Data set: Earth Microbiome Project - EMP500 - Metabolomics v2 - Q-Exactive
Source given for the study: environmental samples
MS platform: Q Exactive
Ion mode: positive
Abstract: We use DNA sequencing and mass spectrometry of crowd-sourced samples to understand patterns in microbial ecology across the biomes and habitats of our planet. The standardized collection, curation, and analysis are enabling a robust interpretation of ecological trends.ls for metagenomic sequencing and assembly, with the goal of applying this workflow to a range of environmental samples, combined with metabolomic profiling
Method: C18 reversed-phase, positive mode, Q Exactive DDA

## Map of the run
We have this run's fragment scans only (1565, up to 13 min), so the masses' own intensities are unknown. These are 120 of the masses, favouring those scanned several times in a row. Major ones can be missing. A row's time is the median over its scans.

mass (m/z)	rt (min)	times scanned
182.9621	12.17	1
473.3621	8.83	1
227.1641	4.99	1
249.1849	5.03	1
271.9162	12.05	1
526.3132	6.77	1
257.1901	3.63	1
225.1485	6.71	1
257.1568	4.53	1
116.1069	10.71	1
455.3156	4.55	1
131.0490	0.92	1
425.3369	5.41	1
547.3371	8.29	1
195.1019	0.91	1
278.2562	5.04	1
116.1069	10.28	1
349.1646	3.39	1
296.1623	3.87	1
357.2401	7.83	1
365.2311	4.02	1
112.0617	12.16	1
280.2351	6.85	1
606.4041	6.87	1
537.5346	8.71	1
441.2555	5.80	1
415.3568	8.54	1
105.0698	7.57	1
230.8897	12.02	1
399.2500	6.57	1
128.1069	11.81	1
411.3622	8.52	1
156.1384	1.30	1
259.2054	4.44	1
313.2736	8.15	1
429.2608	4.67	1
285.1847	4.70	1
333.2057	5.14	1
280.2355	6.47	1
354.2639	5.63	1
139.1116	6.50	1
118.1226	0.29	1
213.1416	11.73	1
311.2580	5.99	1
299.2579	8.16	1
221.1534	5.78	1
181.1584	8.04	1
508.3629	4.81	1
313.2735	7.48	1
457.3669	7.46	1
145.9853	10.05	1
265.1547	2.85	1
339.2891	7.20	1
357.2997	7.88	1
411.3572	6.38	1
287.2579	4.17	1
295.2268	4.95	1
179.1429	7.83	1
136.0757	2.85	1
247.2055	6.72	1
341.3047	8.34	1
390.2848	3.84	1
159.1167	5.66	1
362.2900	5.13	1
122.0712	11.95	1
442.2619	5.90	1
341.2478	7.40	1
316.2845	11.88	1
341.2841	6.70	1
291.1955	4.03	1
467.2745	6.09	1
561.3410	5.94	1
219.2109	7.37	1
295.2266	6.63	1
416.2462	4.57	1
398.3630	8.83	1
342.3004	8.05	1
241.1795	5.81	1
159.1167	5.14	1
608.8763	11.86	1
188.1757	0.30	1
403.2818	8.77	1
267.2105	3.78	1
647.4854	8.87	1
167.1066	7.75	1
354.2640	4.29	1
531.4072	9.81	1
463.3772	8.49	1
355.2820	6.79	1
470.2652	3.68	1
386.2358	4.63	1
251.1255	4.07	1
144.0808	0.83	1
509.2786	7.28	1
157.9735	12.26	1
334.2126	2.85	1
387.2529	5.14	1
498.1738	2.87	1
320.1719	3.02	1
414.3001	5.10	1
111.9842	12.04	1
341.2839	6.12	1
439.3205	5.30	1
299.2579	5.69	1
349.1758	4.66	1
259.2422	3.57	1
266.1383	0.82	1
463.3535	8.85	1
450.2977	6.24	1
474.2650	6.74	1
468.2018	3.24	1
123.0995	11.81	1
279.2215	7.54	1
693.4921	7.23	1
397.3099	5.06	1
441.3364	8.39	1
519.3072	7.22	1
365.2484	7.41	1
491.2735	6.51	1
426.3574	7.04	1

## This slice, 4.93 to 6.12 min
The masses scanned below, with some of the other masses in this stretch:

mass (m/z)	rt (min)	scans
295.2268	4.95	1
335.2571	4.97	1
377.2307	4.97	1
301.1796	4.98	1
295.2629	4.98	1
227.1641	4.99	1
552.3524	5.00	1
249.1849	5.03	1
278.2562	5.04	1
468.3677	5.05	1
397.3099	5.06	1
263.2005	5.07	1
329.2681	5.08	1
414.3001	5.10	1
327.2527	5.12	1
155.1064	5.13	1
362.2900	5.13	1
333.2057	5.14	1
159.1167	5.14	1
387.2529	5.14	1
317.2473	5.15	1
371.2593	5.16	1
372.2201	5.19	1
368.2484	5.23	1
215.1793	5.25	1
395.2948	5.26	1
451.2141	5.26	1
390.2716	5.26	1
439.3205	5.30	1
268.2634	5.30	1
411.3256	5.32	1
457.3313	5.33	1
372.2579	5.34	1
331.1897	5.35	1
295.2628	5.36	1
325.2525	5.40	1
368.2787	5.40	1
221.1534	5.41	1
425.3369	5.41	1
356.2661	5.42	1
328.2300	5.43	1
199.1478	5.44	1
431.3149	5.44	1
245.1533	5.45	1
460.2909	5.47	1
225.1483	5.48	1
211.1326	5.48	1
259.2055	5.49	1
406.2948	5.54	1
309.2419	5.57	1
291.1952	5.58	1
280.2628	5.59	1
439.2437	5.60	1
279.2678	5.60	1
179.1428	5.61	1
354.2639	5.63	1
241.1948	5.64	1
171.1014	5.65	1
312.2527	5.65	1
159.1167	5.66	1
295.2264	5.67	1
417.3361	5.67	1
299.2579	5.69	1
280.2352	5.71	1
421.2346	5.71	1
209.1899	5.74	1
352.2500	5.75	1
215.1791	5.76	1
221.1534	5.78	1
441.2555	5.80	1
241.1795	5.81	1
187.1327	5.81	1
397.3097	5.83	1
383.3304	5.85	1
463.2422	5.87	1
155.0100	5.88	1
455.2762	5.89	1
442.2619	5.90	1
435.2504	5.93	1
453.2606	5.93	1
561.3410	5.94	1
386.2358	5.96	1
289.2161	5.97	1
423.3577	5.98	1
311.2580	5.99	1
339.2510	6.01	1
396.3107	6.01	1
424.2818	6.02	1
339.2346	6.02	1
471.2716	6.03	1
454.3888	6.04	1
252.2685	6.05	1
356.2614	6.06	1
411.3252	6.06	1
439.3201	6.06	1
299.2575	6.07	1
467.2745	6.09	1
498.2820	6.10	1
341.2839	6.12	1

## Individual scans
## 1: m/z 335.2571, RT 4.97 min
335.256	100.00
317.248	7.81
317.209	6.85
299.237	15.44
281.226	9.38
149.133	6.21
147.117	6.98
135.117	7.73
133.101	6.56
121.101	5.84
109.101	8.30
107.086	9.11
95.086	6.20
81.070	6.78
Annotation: [M+H]+ of C21H34O3; a weak lead is 11-Keto-pregnanediol, CC(O)C1CCC2C3CCC4CC(O)CCC4(C)C3C(=O)CC12C or something close to it. (p = 0.64).
Peaks:
- m/z 81.070 C6H9+
- m/z 95.086 C7H11+
- m/z 107.086 C8H11+
- m/z 109.101 C8H13+
- m/z 149.133 C11H17+
- m/z 281.226 C21H29+ (3 H2O lost)
- m/z 299.237 C21H31O+ (2 H2O lost)
- m/z 317.248 C21H33O2+ (H2O lost)
- m/z 335.256 C21H35O3+ (precursor)

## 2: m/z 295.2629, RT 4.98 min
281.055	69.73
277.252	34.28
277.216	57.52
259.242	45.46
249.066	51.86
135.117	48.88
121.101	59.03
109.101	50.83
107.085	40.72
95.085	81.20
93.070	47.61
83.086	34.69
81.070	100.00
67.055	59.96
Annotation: Composition C19H35O2+; not identified further. (p = 1.00).
Peaks:
- m/z 67.055 C5H7+
- m/z 81.070 C6H9+
- m/z 83.086 C6H11+
- m/z 93.070 C7H9+
- m/z 95.085 C7H11+
- m/z 107.085 C8H11+
- m/z 109.101 C8H13+
- m/z 259.242 C19H31+ (2 H2O lost)
- m/z 277.252 C19H33O+ (H2O lost)

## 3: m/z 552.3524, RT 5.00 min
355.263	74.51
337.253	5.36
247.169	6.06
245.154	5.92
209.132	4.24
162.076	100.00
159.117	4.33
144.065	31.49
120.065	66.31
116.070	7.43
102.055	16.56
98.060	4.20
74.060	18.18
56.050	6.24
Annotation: [M+H]+ of C30H49NO8; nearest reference CC(=O)OC(C)C(NC1CCC2(C)C(C1)CC(O)C1C2CC(O)C2(C)C(C(C)CCC(=O)O)CCC12)C(=O)O, or a close isomer.
Peaks:
- m/z 56.050 C3H6N+
- m/z 74.060 C3H8NO+
- m/z 102.055 C4H8NO2+
- m/z 120.065 C4H10NO3+
- m/z 144.065 C6H10NO3+
- m/z 159.117 C12H15+
- m/z 162.076 C6H12NO4+
- m/z 209.132 C16H17+
- m/z 245.154 C16H21O2+
- m/z 247.169 C16H23O2+
- m/z 355.263 C24H35O2+

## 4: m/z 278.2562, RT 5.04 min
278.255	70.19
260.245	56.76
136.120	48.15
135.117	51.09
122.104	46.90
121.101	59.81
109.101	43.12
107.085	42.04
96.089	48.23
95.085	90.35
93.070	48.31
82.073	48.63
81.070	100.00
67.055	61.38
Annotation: Ion formula probably C19H33O+. The selected precursor is its M+1 isotope peak. (p = 0.80)

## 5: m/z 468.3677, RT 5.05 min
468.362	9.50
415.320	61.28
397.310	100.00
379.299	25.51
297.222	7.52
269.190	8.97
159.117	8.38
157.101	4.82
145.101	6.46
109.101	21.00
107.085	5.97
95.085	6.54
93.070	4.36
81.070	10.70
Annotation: C27H50NO5+; most likely C27H46O5 as [M+NH4]+. No structure assigned. (p = 0.94).
Peaks:
- m/z 81.070 C6H9+
- m/z 93.070 C7H9+
- m/z 95.085 C7H11+
- m/z 107.085 C8H11+
- m/z 109.101 C8H13+
- m/z 145.101 C11H13+
- m/z 157.101 C12H13+
- m/z 159.117 C12H15+
- m/z 379.299 C27H39O+
- m/z 397.310 C27H41O2+
- m/z 415.320 C27H43O3+ (2 H2O + NH3 lost)

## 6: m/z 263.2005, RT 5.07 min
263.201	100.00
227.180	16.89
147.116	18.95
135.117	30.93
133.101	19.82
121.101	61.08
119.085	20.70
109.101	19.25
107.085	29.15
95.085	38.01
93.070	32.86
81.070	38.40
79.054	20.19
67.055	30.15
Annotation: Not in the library, but it fragments like FA 18:4 ethyl ester offset by -42.0470 = -C3H6. Likely C17H26O2, observed as [M+H]+. Suggests C3H6 fewer (shorter chain). The link is tentative.
Peaks:
- m/z 67.055 C5H7+
- m/z 79.054 C6H7+
- m/z 81.070 C6H9+
- m/z 93.070 C7H9+
- m/z 95.085 C7H11+
- m/z 107.085 C8H11+
- m/z 109.101 C8H13+
- m/z 119.085 C9H11+
- m/z 263.201 C17H27O2+ (precursor)

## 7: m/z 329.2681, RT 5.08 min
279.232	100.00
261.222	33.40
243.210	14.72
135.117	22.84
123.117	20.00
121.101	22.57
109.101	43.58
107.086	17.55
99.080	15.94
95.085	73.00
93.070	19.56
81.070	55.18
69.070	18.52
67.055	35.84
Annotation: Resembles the [M+H-H2O]+ spectrum of FA 18:1;O methyl ester (m/z 295.2632); the precursor differs by +H2O2. That gives C19H37O4+. Reads as two hydroxyls across a double bond. The link is tentative.
Peaks:
- m/z 67.055 C5H7+
- m/z 69.070 C5H9+
- m/z 81.070 C6H9+
- m/z 93.070 C7H9+
- m/z 95.085 C7H11+
- m/z 107.086 C8H11+
- m/z 109.101 C8H13+
- m/z 123.117 C9H15+
- m/z 279.232 C18H31O2+

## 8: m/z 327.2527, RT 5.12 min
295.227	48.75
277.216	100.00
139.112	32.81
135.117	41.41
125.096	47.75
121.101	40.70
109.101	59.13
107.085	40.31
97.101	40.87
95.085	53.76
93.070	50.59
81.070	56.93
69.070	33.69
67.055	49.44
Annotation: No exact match. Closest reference: FA 18:1;O methyl ester ([M+H-H2O]+ 295.2632), shifted by +31.9898 (+O2). Ion formula C19H35O4+. The scaffold is a hypothesis.
Peaks:
- m/z 67.055 C5H7+
- m/z 69.070 C5H9+
- m/z 81.070 C6H9+
- m/z 93.070 C7H9+
- m/z 95.085 C7H11+
- m/z 97.101 C7H13+
- m/z 107.085 C8H11+
- m/z 109.101 C8H13+
- m/z 125.096 C8H13O+
- m/z 139.112 C9H15O+
- m/z 277.216 C18H29O2+
- m/z 295.227 C18H31O3+ (CH4O lost)

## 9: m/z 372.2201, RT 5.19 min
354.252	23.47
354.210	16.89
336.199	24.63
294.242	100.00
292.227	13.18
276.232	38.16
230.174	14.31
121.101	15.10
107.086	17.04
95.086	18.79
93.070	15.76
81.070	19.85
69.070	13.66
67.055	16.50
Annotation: Composition C19H34NO4S+; not identified further. (p = 0.94).
Peaks:
- m/z 67.055 C5H7+
- m/z 69.070 C5H9+
- m/z 81.070 C6H9+
- m/z 93.070 C7H9+
- m/z 95.086 C7H11+
- m/z 107.086 C8H11+
- m/z 230.174 C12H24NO3+
- m/z 276.232 C18H30NO+ (CH4O3S lost)
- m/z 292.227 C18H30NO2+ (CH4O2S lost)
- m/z 294.242 C18H32NO2+ (CH2O2S lost)
- m/z 336.199 C19H30NO2S+ (2 H2O lost)
- m/z 354.210 C19H32NO3S+ (H2O lost)

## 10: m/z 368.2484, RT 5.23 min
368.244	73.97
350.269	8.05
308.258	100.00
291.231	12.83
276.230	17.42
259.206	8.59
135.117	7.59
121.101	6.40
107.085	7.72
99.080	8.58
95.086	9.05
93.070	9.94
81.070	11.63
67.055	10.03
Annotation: Low-mass fragments fit 107.085 C8H11+, 99.080 C6H11O+, 95.086 C7H11+, 93.070 C7H9+, 81.070 C6H9+, 67.055 C5H7+. Formula: undetermined. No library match.

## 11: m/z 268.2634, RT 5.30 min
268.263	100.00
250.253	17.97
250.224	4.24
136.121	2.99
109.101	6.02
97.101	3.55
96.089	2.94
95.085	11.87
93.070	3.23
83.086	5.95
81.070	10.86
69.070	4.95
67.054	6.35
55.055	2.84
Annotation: Composition C17H34NO+; not identified further. (p = 1.00).
Peaks:
- m/z 55.055 C4H7+
- m/z 67.054 C5H7+
- m/z 69.070 C5H9+
- m/z 81.070 C6H9+
- m/z 83.086 C6H11+
- m/z 93.070 C7H9+
- m/z 95.085 C7H11+
- m/z 97.101 C7H13+
- m/z 109.101 C8H13+
- m/z 250.253 C17H32N+ (H2O lost)
- m/z 268.263 C17H34NO+ (precursor)

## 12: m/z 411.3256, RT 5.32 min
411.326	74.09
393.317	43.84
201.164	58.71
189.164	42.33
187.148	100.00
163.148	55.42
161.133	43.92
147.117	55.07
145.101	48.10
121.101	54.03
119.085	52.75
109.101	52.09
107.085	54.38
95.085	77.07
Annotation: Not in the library, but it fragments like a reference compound (CC(=CCCC(C)C1CCC2(C)C3=CCC4C(C)(C)C(=O)CCC4(C)C3CCC12C)C(=O)O) offset by -44.0262 = -C2H4O. Likely C28H42O2, observed as [M+H]+. Treat the relationship as a lead only.
Peaks:
- m/z 95.085 C7H11+
- m/z 107.085 C8H11+
- m/z 109.101 C8H13+
- m/z 119.085 C9H11+
- m/z 145.101 C11H13+
- m/z 161.133 C12H17+
- m/z 163.148 C12H19+
- m/z 187.148 C14H19+
- m/z 189.164 C14H21+
- m/z 201.164 C15H21+
- m/z 411.326 C28H43O2+ (precursor)

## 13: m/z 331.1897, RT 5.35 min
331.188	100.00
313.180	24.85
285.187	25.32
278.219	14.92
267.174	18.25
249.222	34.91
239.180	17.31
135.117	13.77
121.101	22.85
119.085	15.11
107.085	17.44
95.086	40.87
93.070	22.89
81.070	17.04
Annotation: Mass differences fit H2O to 313.180, CH2O2 + H2O to 267.174. Low-mass fragments fit 119.085 C9H11+, 107.085 C8H11+, 95.086 C7H11+, 93.070 C7H9+, 81.070 C6H9+. Formula: undetermined. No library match.

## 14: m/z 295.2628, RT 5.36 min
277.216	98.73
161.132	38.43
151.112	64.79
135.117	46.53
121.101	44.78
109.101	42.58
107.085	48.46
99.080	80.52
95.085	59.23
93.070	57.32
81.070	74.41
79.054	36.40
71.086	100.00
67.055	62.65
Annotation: C19H35O2+; most likely C19H34O2 as [M+H]+. No structure assigned. (p = 0.71).
Peaks:
- m/z 67.055 C5H7+
- m/z 71.086 C5H11+
- m/z 79.054 C6H7+
- m/z 81.070 C6H9+
- m/z 93.070 C7H9+
- m/z 95.085 C7H11+
- m/z 99.080 C6H11O+
- m/z 107.085 C8H11+
- m/z 109.101 C8H13+
- m/z 151.112 C10H15O+
- m/z 161.132 C12H17+

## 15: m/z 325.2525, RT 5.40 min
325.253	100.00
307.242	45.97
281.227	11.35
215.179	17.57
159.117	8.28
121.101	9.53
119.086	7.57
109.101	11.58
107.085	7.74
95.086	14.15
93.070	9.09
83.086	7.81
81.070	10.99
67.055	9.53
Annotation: Composition C23H33O+; not identified further. (p = 0.95).
Peaks:
- m/z 67.055 C5H7+
- m/z 81.070 C6H9+
- m/z 83.086 C6H11+
- m/z 93.070 C7H9+
- m/z 95.086 C7H11+
- m/z 107.085 C8H11+
- m/z 109.101 C8H13+
- m/z 119.086 C9H11+
- m/z 159.117 C12H15+
- m/z 215.179 C16H23+
- m/z 281.227 C21H29+ (C2H4O lost)
- m/z 307.242 C23H31+ (H2O lost)
- m/z 325.253 C23H33O+ (precursor)

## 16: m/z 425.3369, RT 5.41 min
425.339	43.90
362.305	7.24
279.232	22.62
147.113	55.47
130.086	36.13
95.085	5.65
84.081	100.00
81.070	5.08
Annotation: C24H45N2O4+; most likely C24H44N2O4 as [M+H]+. No structure assigned. (p = 0.97). Likely class: Carboxylic acids and derivatives.
Peaks:
- m/z 81.070 C6H9+
- m/z 84.081 C5H10N+
- m/z 95.085 C7H11+
- m/z 130.086 C6H12NO2+
- m/z 279.232 C18H31O2+
- m/z 362.305 C23H40NO2+ (CH5NO2 lost)
- m/z 425.339 C24H45N2O4+ (precursor)

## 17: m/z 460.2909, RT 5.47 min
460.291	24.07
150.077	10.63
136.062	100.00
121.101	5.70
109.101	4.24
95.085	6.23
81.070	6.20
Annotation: Ion formula probably C23H42NO8+. This spectrum alone may not be enough to confirm it.

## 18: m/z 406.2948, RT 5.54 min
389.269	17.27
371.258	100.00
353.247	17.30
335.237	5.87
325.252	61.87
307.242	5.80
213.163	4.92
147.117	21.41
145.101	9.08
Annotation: Composition C24H40NO4+; not identified further. (p = 1.00). Likely class: Steroids and steroid derivatives.
Peaks:
- m/z 145.101 C11H13+
- m/z 213.163 C16H21+
- m/z 307.242 C23H31+
- m/z 325.252 C23H33O+
- m/z 335.237 C24H31O+
- m/z 353.247 C24H33O2+ (2 H2O + NH3 lost)
- m/z 371.258 C24H35O3+ (H2O + NH3 lost)
- m/z 389.269 C24H37O4+ (NH3 lost)

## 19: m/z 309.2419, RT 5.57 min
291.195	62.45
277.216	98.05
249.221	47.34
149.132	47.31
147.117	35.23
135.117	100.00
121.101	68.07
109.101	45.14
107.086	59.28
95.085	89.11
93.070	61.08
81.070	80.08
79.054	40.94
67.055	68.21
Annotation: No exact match. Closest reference: FA 18:2;O ([M+H]+ 297.2424), shifted by +12.0000 (+C). That gives C19H32O3 ([M+H]+). Treat the relationship as a lead only.
Peaks:
- m/z 67.055 C5H7+
- m/z 79.054 C6H7+
- m/z 81.070 C6H9+
- m/z 93.070 C7H9+
- m/z 95.085 C7H11+
- m/z 107.086 C8H11+
- m/z 109.101 C8H13+
- m/z 149.132 C11H17+

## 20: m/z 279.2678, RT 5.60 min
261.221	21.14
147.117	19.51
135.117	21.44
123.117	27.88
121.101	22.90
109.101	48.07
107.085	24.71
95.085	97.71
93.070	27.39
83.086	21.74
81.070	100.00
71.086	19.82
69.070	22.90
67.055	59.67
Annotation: Composition C19H35O+; not identified further. (p = 1.00).
Peaks:
- m/z 67.055 C5H7+
- m/z 69.070 C5H9+
- m/z 71.086 C5H11+
- m/z 81.070 C6H9+
- m/z 83.086 C6H11+
- m/z 93.070 C7H9+
- m/z 95.085 C7H11+
- m/z 107.085 C8H11+
- m/z 109.101 C8H13+
- m/z 123.117 C9H15+

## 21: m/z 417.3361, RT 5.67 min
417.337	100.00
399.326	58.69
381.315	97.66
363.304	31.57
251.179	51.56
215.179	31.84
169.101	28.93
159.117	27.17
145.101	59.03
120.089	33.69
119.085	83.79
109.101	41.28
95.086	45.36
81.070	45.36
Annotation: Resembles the [M+H]+ spectrum of Alfaxalone (CC(=O)C1CCC2C3CCC4CC(O)CCC4(C)C3C(=O)CC12C, m/z 333.2424); the precursor differs by +C6H12. That gives C27H44O3 ([M+H]+). The scaffold is a hypothesis.
Peaks:
- m/z 81.070 C6H9+
- m/z 95.086 C7H11+
- m/z 109.101 C8H13+
- m/z 119.085 C9H11+
- m/z 145.101 C11H13+
- m/z 159.117 C12H15+
- m/z 215.179 C16H23+
- m/z 363.304 C27H39+ (3 H2O lost)
- m/z 381.315 C27H41O+ (2 H2O lost)
- m/z 399.326 C27H43O2+ (H2O lost)
- m/z 417.337 C27H45O3+ (precursor)

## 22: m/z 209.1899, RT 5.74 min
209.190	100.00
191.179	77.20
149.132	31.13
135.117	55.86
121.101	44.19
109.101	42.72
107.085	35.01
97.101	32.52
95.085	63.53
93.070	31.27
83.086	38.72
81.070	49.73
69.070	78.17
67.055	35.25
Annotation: C14H25O+; most likely C14H26O2 as [M+H-H2O]+. No structure assigned. (p = 0.89). Likely class: Fatty Acyls.
Peaks:
- m/z 67.055 C5H7+
- m/z 69.070 C5H9+
- m/z 81.070 C6H9+
- m/z 83.086 C6H11+
- m/z 93.070 C7H9+
- m/z 95.085 C7H11+
- m/z 97.101 C7H13+
- m/z 107.085 C8H11+
- m/z 109.101 C8H13+
- m/z 149.132 C11H17+ (C3H8O lost)
- m/z 191.179 C14H23+ (H2O lost)
- m/z 209.190 C14H25O+ (precursor)

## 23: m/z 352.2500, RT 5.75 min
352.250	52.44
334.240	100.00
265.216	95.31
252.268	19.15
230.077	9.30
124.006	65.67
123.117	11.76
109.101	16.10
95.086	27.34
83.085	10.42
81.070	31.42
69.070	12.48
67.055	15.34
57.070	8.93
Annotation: C17H38NO4S+; most likely C17H37NO4S as [M+H]+. No structure assigned. (p = 0.93).
Peaks:
- m/z 57.070 C4H9+
- m/z 67.055 C5H7+
- m/z 69.070 C5H9+
- m/z 81.070 C6H9+
- m/z 83.085 C6H11+
- m/z 95.086 C7H11+
- m/z 109.101 C8H13+
- m/z 123.117 C9H15+
- m/z 124.006 C2H6NO3S+
- m/z 252.268 C17H34N+
- m/z 265.216 C17H29O2+
- m/z 334.240 C17H36NO3S+ (H2O lost)
- m/z 352.250 C17H38NO4S+ (precursor)

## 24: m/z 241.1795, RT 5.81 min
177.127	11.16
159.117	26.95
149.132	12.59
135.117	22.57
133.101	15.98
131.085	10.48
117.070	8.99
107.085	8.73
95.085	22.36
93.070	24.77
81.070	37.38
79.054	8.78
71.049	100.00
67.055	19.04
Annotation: C14H25O3+; most likely C14H24O3 as [M+H]+. No structure assigned. (p = 0.86).
Chance of each structure for C14H24O3 [M+H]+:
- methyl 12-methoxydodeca-9,11-dienoate, COC=CC=CCCCCCCCC(=O)OC, p=21%
- something else, p=79%
Peaks:
- m/z 67.055 C5H7+
- m/z 71.049 C4H7O+
- m/z 79.054 C6H7+
- m/z 81.070 C6H9+
- m/z 93.070 C7H9+
- m/z 95.085 C7H11+
- m/z 107.085 C8H11+
- m/z 117.070 C9H9+
- m/z 131.085 C10H11+
- m/z 149.132 C11H17+ (C3H8O3 lost)
- m/z 159.117 C12H15+
- m/z 177.127 C12H17O+

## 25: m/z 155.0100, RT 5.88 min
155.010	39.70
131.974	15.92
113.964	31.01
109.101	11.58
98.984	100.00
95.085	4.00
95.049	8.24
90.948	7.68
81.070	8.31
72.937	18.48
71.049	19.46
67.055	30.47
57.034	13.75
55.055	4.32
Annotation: Composition C3H8O5P+; not identified further.

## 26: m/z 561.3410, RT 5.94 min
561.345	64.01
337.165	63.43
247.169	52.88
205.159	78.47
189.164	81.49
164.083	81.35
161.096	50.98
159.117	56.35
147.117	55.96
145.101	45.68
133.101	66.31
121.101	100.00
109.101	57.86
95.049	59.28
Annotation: Composition C32H49O8+; not identified further. (p = 1.00).
Chance of each structure:
- Cochlioquinol iii, CCC(C)C(O)C(C)C1=C(CC(C)=O)C(=O)C2=C(OC3(C)CCC4OC(C(C)(C)O)CCC4(C)C3C2O)C1(O)OC as [M+H-H2O]+, p=8%
- CC(=O)OC1CC2C3(C)CCC(OC(=O)CC(=O)O)C(C)(C)C3CCC2(C)C2(C)CCC(C3(C)CCC(=O)O3)C12 as [M+H]+, p=3%
- something else, p=89%
Peaks:
- m/z 95.049 C6H7O+
- m/z 109.101 C8H13+
- m/z 145.101 C11H13+
- m/z 159.117 C12H15+
- m/z 161.096 C11H13O+
- m/z 164.083 C10H12O2+•
- m/z 189.164 C14H21+
- m/z 205.159 C14H21O+
- m/z 247.169 C16H23O2+
- m/z 337.165 C18H25O6+
- m/z 561.345 C32H49O8+ (precursor)

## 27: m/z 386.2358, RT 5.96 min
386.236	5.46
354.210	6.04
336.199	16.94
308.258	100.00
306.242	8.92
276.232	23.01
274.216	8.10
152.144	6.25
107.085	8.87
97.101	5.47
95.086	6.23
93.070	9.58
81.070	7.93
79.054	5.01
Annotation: Ion formula probably C20H36NO4S+. (p = 0.85).
Peaks:
- m/z 79.054 C6H7+
- m/z 81.070 C6H9+
- m/z 93.070 C7H9+
- m/z 95.086 C7H11+
- m/z 97.101 C7H13+
- m/z 107.085 C8H11+
- m/z 152.144 C10H18N+
- m/z 274.216 C18H28NO+
- m/z 276.232 C18H30NO+
- m/z 306.242 C19H32NO2+ (CH4O2S lost)
- m/z 308.258 C19H34NO2+ (CH2O2S lost)
- m/z 336.199 C19H30NO2S+
- m/z 354.210 C19H32NO3S+ (CH4O lost)
- m/z 386.236 C20H36NO4S+ (precursor)

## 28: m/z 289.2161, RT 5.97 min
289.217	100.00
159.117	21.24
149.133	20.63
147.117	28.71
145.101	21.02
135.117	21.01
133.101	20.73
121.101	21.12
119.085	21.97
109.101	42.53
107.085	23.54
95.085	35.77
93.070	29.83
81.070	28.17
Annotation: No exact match. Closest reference: Dihydrotestosterone, CC12CCC3C(CCC4CC(=O)CCC43C)C1CCC2O ([M+H]+ 291.2319), shifted by -2.0157 (-H2). Likely C19H28O2, observed as [M+H]+. Probably two fewer hydrogens (one more ring or double bond); the site is not known. The scaffold is a hypothesis.
Peaks:
- m/z 81.070 C6H9+
- m/z 93.070 C7H9+
- m/z 95.085 C7H11+
- m/z 107.085 C8H11+
- m/z 109.101 C8H13+
- m/z 119.085 C9H11+
- m/z 145.101 C11H13+
- m/z 149.133 C11H17+
- m/z 159.117 C12H15+
- m/z 289.217 C19H29O2+ (precursor)

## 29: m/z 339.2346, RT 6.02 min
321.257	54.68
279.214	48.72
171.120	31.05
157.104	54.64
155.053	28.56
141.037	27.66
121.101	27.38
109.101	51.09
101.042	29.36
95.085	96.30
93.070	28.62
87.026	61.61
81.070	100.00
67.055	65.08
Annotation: Mass differences fit C2H4O2 to 279.214. Formula candidates: C20H35O2S+, score 0.87. Assuming C20H35O2S+: fragment formulas: 279.214 C18H31S+, 171.120 C10H19S+, 157.104 C9H17S+, 155.053 C8H11OS+, 141.037 C7H9OS+, 109.101 C8H13+, 101.042 C5H9S+, 95.085 C7H11+, 93.070 C7H9+, 87.026 C4H7S+, 81.070 C6H9+, 67.055 C5H7+. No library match. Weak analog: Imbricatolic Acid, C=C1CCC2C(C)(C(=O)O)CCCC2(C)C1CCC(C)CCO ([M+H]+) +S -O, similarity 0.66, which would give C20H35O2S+.

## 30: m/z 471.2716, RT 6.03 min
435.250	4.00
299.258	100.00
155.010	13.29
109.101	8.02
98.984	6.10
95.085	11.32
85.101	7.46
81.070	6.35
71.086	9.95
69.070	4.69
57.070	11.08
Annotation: [M+H]+ of LPG 15:0, C21H43O9P. (p = 0.93).
Peaks:
- m/z 57.070 C4H9+
- m/z 69.070 C5H9+
- m/z 71.086 C5H11+
- m/z 81.070 C6H9+
- m/z 85.101 C6H13+
- m/z 95.085 C7H11+
- m/z 98.984 H4O4P+
- m/z 109.101 C8H13+
- m/z 155.010 C3H8O5P+
- m/z 299.258 C18H35O3+
- m/z 435.250 C21H40O7P+ (2 H2O lost)

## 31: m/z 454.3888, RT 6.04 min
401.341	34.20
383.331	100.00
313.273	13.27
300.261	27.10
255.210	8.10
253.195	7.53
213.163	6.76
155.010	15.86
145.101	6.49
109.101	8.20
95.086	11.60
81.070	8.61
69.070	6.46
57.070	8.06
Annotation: [M+NH4]+ of C27H48O4: 5beta-cholestane-3alpha,7alpha,12alpha,26-tetrol, CC(CO)CCCC(C)C1CCC2C3C(O)CC4CC(O)CCC4(C)C3CC(O)C12C, or an isomer much like it. (p = 0.92).
Chance of each structure for C27H48O4 [M+NH4]+:
- 5beta-cholestane-3alpha,7alpha,12alpha,26-tetrol, CC(CO)CCCC(C)C1CCC2C3C(O)CC4CC(O)CCC4(C)C3CC(O)C12C, p=27%
- Cholestane-3,7,12,25-tetrol, CC(CCCC(C)(C)O)C1CCC2C3C(O)CC4CC(O)CCC4(C)C3CC(O)C12C, p=11%
- 5alpha-Cholestane-3alpha,7alpha,16alpha,26-tetrol, CC(CO)CCCC(C)C1C(O)CC2C3C(O)CC4CC(O)CCC4(C)C3CCC21C, p=6%
- 5beta-Cholestane-3alpha,7alpha,12alpha,23-tetrol, CC(C)CC(O)CC(C)C1CCC2C3C(O)CC4CC(O)CCC4(C)C3CC(O)C12C, p=5%
- 5beta-cholestane-3alpha,7alpha,12alpha,24-tetrol, CC(C)C(O)CCC(C)C1CCC2C3C(O)CC4CC(O)CCC4(C)C3CC(O)C12C, p=5%
- something else, p=46%
Peaks:
- m/z 57.070 C4H9+
- m/z 69.070 C5H9+
- m/z 81.070 C6H9+
- m/z 95.086 C7H11+
- m/z 109.101 C8H13+
- m/z 145.101 C11H13+
- m/z 213.163 C16H21+
- m/z 313.273 C19H37O3+
- m/z 383.331 C27H43O+
- m/z 401.341 C27H45O2+ (2 H2O + NH3 lost)

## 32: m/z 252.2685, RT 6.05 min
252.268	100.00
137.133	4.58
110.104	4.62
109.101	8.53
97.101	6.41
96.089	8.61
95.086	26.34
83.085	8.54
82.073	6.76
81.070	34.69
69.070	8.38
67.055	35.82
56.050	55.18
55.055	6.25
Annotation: Composition C17H34N+; not identified further. (p = 0.99).
Peaks:
- m/z 55.055 C4H7+
- m/z 56.050 C3H6N+
- m/z 67.055 C5H7+
- m/z 69.070 C5H9+
- m/z 81.070 C6H9+
- m/z 83.085 C6H11+
- m/z 95.086 C7H11+
- m/z 97.101 C7H13+
- m/z 109.101 C8H13+
- m/z 137.133 C10H17+
- m/z 252.268 C17H34N+ (precursor)

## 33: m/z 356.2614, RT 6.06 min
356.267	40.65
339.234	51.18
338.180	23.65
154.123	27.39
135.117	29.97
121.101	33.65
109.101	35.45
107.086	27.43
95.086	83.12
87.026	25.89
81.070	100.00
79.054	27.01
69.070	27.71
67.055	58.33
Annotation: Ion C20H38NO2S+; neutral C20H37NO2S, RDBE 3; structure open.
Peaks:
- m/z 67.055 C5H7+
- m/z 69.070 C5H9+
- m/z 79.054 C6H7+
- m/z 81.070 C6H9+
- m/z 87.026 C4H7S+
- m/z 95.086 C7H11+
- m/z 107.086 C8H11+
- m/z 109.101 C8H13+
- m/z 154.123 C9H16NO+

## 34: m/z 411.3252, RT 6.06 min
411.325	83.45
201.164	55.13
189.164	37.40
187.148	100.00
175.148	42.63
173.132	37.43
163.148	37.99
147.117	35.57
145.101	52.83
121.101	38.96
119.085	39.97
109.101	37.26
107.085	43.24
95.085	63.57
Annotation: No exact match. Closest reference: a known compound, CC(=CCCC(C)C1CCC2(C)C3=CCC4C(C)(C)C(=O)CCC4(C)C3CCC12C)C(=O)O ([M+H]+ 455.3520), shifted by -44.0262 (-C2H4O). Formula C28H42O2, [M+H]+. Treat the relationship as a lead only.
Peaks:
- m/z 95.085 C7H11+
- m/z 107.085 C8H11+
- m/z 109.101 C8H13+
- m/z 119.085 C9H11+
- m/z 145.101 C11H13+
- m/z 163.148 C12H19+
- m/z 173.132 C13H17+
- m/z 175.148 C13H19+
- m/z 187.148 C14H19+
- m/z 189.164 C14H21+
- m/z 201.164 C15H21+
- m/z 411.325 C28H43O2+ (precursor)

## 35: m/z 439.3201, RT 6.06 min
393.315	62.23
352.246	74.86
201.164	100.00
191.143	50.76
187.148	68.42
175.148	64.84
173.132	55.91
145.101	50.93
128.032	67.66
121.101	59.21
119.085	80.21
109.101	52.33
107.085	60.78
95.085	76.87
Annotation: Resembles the [M+H-H2O]+ spectrum of 3-Hydroxy-11-ursen-28,13-olide (CC1CCC23CCC4(C)C5(C)CCC6C(C)(C)C(O)CCC6(C)C5C=CC4(OC2=O)C3C1C, m/z 437.3414); the precursor differs by +O -CH2. That gives C29H43O3+. The formula is firmer than the structure.
Peaks:
- m/z 95.085 C7H11+
- m/z 107.085 C8H11+
- m/z 109.101 C8H13+
- m/z 119.085 C9H11+
- m/z 145.101 C11H13+
- m/z 173.132 C13H17+
- m/z 175.148 C13H19+
- m/z 187.148 C14H19+
- m/z 191.143 C13H19O+
- m/z 201.164 C15H21+
- m/z 393.315 C28H41O+ (CH2O2 lost)

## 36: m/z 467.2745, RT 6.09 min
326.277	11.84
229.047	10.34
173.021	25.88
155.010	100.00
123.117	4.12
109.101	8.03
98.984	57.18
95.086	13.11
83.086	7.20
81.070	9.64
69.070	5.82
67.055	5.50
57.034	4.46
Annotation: C22H44O8P+; most likely C22H43O8P as [M+H]+. No structure assigned. (p = 0.93).
Peaks:
- m/z 57.034 C3H5O+
- m/z 67.055 C5H7+
- m/z 69.070 C5H9+
- m/z 81.070 C6H9+
- m/z 83.086 C6H11+
- m/z 95.086 C7H11+
- m/z 98.984 H4O4P+
- m/z 109.101 C8H13+
- m/z 123.117 C9H15+
- m/z 155.010 C3H8O5P+
- m/z 173.021 C3H10O6P+
- m/z 229.047 C6H14O7P+

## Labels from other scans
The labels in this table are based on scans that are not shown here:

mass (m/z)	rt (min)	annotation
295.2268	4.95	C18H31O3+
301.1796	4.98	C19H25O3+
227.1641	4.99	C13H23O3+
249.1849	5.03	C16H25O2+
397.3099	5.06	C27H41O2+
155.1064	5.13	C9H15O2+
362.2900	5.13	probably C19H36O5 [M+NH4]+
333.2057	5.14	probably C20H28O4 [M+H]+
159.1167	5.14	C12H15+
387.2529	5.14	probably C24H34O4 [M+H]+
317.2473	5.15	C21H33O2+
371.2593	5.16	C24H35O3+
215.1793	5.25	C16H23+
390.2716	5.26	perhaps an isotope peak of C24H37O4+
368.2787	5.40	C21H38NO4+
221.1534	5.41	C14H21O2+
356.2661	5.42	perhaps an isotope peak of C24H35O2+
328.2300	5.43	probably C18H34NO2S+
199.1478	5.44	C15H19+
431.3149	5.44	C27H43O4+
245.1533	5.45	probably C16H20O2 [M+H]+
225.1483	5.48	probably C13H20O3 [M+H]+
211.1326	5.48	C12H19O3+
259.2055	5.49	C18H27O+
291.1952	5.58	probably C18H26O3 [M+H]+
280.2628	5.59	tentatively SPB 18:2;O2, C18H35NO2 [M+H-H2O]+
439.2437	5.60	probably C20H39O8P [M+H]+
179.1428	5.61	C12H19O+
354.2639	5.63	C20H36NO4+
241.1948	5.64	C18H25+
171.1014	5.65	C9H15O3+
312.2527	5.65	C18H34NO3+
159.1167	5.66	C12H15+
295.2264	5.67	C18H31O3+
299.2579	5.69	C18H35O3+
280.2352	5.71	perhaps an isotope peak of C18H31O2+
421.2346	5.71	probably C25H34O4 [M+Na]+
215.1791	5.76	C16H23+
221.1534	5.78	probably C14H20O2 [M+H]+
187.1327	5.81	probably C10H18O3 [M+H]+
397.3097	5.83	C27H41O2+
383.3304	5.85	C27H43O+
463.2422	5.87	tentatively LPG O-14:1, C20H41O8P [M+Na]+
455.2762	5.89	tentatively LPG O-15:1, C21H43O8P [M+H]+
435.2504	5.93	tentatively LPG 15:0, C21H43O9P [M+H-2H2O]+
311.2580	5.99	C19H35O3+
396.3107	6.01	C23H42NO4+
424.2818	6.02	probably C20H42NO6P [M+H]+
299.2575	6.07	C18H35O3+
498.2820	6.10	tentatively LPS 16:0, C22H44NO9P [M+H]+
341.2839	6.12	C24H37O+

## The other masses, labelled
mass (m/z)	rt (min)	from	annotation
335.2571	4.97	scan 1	tentatively 11-Keto-pregnanediol or an isomer, C21H34O3 [M+H]+
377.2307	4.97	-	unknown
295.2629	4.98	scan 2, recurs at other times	C19H35O2+ (perhaps background, or a peak's tail)
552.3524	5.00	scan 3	tentatively CC(=O)OC(C)C(NC1CCC2(C)C(C1)CC(O)C1C2CC(O)C2(C)C(C(C)CCC(=O)O)CCC12)C(=O)O or an isomer, C30H49NO8 [M+H]+
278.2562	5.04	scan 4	perhaps an isotope peak of C19H33O+
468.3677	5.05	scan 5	probably C27H46O5 [M+NH4]+
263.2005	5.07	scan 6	probably C17H26O2 [M+H]+
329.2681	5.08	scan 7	C19H37O4+
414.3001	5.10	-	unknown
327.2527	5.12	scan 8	C19H35O4+
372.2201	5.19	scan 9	C19H34NO4S+
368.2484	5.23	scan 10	unknown
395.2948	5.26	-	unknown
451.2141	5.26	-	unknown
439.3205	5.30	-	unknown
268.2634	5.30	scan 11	C17H34NO+
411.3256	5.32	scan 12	probably C28H42O2 [M+H]+
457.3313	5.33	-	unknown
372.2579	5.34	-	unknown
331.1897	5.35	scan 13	unknown
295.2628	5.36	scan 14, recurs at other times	probably C19H34O2 [M+H]+ (perhaps background, or a peak's tail)
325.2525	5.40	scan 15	C23H33O+
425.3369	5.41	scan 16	probably C24H44N2O4 [M+H]+
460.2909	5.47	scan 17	tentatively C23H42NO8+
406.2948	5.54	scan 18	C24H40NO4+
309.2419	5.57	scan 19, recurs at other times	probably C19H32O3 [M+H]+ (perhaps background, or a peak's tail)
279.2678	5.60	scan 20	C19H35O+
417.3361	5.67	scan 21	probably C27H44O3 [M+H]+
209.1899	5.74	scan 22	probably C14H26O2 [M+H-H2O]+
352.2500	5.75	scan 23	probably C17H37NO4S [M+H]+
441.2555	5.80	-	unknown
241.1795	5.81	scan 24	probably C14H24O3 [M+H]+
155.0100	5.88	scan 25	probably C3H8O5P+
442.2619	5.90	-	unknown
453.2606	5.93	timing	probably [M+H-H2O]+ of the molecule that gives 435.2504 (tentatively LPG 15:0)
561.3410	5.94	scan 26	C32H49O8+
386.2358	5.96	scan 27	tentatively C20H36NO4S+
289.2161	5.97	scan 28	probably C19H28O2 [M+H]+
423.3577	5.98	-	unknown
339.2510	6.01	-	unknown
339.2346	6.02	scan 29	unknown
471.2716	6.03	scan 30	LPG 15:0, C21H43O9P [M+H]+
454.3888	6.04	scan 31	5beta-cholestane-3alpha,7alpha,12alpha,26-tetrol or an isomer, C27H48O4 [M+NH4]+
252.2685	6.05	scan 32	C17H34N+
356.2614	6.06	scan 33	C20H38NO2S+
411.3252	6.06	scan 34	probably C28H42O2 [M+H]+
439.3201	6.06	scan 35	C29H43O3+
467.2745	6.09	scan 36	probably C22H43O8P [M+H]+

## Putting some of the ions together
- At 5.93 min, 2 masses probably come from one molecule, tentatively LPG 15:0 (C21H43O9P): 435.2504 [M+H-2H2O]+ and 453.2606 [M+H-H2O]+.